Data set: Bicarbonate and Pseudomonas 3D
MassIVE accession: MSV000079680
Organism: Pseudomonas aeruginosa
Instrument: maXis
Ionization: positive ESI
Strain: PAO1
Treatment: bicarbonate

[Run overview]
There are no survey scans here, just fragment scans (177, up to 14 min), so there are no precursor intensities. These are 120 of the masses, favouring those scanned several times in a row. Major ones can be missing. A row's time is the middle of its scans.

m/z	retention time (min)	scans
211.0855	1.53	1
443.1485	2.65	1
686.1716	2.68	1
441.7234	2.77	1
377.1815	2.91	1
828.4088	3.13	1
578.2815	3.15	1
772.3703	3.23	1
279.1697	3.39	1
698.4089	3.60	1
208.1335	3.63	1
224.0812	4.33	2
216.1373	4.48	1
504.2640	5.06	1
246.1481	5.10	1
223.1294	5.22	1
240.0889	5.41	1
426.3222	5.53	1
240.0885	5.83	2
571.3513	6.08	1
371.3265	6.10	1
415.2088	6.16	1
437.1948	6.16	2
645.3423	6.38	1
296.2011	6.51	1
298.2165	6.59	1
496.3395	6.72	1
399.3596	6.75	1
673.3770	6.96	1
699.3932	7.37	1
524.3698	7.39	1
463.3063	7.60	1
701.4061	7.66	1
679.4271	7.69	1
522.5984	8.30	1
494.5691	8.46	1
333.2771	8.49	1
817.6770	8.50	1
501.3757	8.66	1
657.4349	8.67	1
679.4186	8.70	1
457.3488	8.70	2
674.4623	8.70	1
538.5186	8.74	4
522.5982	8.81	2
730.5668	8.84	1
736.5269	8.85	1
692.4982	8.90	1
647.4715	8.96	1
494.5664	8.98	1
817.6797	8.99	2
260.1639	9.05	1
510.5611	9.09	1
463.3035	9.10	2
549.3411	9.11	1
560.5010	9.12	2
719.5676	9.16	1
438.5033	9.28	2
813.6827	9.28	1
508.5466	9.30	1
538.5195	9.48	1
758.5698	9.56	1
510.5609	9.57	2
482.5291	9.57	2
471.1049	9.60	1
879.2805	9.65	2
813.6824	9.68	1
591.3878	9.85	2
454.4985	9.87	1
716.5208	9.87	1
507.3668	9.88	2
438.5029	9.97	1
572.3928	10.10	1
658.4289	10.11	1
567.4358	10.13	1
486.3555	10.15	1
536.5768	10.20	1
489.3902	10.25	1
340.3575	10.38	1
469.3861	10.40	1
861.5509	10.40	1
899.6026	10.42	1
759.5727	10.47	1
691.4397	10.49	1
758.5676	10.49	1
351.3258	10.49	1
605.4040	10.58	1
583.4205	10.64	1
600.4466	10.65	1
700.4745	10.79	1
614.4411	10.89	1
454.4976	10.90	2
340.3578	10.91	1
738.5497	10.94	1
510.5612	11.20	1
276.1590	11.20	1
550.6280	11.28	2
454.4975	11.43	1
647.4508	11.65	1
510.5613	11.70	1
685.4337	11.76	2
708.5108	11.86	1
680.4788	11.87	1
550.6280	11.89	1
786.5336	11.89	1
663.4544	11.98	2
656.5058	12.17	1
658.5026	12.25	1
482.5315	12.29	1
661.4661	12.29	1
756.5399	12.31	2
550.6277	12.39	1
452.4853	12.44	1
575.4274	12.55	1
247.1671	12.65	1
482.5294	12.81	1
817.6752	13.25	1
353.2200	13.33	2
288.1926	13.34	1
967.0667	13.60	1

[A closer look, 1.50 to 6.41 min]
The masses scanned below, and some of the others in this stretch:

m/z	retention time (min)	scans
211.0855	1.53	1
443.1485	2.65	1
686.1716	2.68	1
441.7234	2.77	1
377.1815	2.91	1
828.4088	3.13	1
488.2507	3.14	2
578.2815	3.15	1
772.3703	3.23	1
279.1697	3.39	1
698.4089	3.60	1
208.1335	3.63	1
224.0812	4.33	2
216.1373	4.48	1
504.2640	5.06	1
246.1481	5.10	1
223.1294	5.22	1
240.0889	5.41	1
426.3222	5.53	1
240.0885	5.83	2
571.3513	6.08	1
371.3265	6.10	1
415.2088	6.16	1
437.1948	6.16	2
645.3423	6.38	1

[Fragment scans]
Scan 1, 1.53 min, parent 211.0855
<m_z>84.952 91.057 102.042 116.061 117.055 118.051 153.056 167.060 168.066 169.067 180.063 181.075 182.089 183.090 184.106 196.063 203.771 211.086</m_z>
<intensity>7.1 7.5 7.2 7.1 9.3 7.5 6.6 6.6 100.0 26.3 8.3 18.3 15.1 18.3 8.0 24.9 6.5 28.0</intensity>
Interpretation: Best ion formula, uncertain: C13H11N2O+. Some main peaks are unassigned, so the spectrum may be mixed.

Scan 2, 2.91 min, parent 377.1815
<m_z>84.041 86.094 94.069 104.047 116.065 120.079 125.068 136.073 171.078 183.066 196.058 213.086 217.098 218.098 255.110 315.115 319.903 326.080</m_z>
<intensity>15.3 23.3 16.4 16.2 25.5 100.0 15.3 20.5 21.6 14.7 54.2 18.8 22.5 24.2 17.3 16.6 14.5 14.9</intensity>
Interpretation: Best ion formula, uncertain: C18H25N4O5+. The call may need more than this one scan.

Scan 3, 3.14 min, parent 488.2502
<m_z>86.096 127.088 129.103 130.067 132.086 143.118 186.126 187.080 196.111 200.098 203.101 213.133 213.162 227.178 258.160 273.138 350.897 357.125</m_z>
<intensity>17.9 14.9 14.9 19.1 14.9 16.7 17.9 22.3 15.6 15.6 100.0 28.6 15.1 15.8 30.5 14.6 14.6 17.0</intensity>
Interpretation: Fragments with one fitting formula: 127.088 C6H11N2O+, 86.096 C5H12N+. Often a marker: 86.096 (leucine or isoleucine immonium); isomers are possible. No confident formula. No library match.

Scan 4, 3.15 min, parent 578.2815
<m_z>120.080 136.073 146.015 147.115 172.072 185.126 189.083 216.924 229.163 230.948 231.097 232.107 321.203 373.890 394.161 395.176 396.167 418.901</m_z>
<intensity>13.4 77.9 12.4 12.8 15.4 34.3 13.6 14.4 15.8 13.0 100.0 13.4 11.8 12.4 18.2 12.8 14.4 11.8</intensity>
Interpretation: Best ion formula, uncertain: C27H40N5O9+. Confidence 0.59.
Peak formulas, by exact mass: 120.080 = C8H10N+ | 172.072 = C6H10N3O3+ | 231.097 = C9H15N2O5+ | 232.107 = C12H14N3O2+ | 321.203 = C14H29N2O6+ | 394.161 = C18H24N3O7+ | 395.176 = C14H27N4O9+

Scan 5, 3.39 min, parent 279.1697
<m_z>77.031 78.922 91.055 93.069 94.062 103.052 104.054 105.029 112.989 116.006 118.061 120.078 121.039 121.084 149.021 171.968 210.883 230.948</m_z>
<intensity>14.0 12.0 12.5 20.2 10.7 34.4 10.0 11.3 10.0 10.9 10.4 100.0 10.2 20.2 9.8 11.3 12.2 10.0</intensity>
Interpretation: C15H23N2O3+; most likely C15H22N2O3 as [M+H]+. No structure assigned. Confidence 0.81.
Peak formulas, by exact mass: 91.055 = C7H7+ | 93.069 = C7H9+ | 105.029 = C2H5N2O3+ | 121.039 = C6H5N2O+

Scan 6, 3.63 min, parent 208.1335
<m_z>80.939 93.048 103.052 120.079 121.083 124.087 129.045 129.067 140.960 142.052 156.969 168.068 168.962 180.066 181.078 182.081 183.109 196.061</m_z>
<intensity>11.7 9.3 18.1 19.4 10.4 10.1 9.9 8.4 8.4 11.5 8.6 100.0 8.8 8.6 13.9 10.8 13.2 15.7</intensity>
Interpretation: Best ion formula, uncertain: C12H18NO2+. Some main peaks are unassigned, so the spectrum may be mixed.

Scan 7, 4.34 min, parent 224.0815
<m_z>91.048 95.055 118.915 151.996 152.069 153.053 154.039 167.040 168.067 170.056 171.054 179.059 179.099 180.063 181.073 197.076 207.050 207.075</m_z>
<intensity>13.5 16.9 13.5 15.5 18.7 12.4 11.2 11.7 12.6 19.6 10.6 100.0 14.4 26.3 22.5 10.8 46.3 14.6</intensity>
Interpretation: C13H10N3O+; most likely C13H9N3O as [M+H]+. No structure assigned. Some main peaks are unassigned, so the spectrum may be mixed.

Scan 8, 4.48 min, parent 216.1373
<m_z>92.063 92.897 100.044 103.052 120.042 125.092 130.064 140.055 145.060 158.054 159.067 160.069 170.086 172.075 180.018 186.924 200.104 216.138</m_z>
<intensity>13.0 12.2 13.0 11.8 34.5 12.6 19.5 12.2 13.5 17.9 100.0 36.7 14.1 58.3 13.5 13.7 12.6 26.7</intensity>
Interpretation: C14H18NO+; most likely C14H17NO as [M+H]+. No structure assigned. Some main peaks are unassigned, so the spectrum may be mixed.

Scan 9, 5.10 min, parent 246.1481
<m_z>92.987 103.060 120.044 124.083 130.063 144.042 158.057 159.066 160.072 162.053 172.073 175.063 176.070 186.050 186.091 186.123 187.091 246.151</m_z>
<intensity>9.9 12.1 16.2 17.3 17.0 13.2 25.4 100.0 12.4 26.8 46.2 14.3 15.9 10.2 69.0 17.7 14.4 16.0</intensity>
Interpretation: Ion formula C15H20NO2+; adduct and structure open. This scan alone may not settle the call. Some main peaks are unassigned, so the spectrum may be mixed.

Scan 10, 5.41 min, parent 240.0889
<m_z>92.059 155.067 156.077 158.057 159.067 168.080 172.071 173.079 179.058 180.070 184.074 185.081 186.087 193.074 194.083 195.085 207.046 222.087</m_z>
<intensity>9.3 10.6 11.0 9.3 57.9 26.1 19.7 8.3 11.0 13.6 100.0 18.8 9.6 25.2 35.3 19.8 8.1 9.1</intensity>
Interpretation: Mass differences fit CH2O2 to 194.083. No confident formula. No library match.

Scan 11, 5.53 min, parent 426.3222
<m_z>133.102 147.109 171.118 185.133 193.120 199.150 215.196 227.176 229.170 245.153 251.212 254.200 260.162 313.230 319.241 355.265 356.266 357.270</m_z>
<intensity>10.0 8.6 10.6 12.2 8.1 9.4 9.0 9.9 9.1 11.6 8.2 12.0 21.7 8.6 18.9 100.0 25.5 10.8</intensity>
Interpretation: [M+NH4]+ of C24H40O5; probably cholic acid, CC(CCC(=O)O)C1CCC2C3C(O)CC4CC(O)CCC4(C)C3CC(O)C12C or a near isomer. Confidence 0.74.
Peak formulas, by exact mass: 133.102 = C10H13+ | 171.118 = C13H15+ | 185.133 = C14H17+ | 355.265 = C24H35O2+

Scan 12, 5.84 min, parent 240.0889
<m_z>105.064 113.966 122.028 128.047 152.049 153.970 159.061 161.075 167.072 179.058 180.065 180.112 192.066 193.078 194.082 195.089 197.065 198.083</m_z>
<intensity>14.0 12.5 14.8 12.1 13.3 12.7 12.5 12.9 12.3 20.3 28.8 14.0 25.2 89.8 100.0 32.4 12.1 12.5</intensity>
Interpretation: Mass differences fit CH2O2 to 194.082. No confident formula. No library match.

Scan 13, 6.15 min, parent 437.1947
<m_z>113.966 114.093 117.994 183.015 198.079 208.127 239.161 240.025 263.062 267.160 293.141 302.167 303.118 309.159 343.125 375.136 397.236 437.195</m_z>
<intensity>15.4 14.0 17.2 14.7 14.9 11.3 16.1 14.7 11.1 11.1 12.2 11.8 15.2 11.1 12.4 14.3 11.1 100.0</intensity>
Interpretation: Best ion formula, uncertain: C24H30NaO6+. This scan alone may not settle the call.

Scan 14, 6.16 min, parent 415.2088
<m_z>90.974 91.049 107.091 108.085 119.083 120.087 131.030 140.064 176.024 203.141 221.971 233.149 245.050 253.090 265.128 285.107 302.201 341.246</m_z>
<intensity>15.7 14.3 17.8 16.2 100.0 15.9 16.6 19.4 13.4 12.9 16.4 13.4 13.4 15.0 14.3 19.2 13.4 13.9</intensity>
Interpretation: Best ion formula, uncertain: C22H32NaO6+. Some main peaks are unassigned, so the spectrum may be mixed.

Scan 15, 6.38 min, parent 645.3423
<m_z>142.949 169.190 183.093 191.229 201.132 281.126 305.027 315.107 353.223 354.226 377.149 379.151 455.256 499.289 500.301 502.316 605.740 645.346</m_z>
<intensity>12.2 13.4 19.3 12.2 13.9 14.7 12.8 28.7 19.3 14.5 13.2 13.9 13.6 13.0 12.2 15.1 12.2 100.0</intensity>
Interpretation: Best ion formula, uncertain: C30H54NaO13+. This scan alone may not settle the call.

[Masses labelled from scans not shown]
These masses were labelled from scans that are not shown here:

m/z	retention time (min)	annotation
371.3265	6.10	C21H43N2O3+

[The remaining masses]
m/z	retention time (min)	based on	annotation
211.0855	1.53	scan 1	tentatively C13H11N2O+ (the spectrum may be mixed)
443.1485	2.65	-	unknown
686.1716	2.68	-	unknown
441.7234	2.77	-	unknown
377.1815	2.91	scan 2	tentatively C18H25N4O5+
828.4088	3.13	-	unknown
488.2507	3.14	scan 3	unknown
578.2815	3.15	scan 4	tentatively C27H40N5O9+
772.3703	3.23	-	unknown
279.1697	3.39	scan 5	probably C15H22N2O3 [M+H]+
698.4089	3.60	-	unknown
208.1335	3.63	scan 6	tentatively C12H18NO2+ (the spectrum may be mixed)
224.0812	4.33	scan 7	probably C13H9N3O [M+H]+ (the spectrum may be mixed)
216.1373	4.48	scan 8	probably C14H17NO [M+H]+ (the spectrum may be mixed)
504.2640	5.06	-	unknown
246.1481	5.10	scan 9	probably C15H20NO2+ (the spectrum may be mixed)
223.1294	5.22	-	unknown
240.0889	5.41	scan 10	unknown
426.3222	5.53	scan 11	likely cholic acid or an isomer, C24H40O5 [M+NH4]+
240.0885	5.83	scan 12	unknown
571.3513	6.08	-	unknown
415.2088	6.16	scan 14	tentatively C22H32NaO6+ (the spectrum may be mixed)
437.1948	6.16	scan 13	tentatively C24H30NaO6+
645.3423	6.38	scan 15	tentatively C30H54NaO13+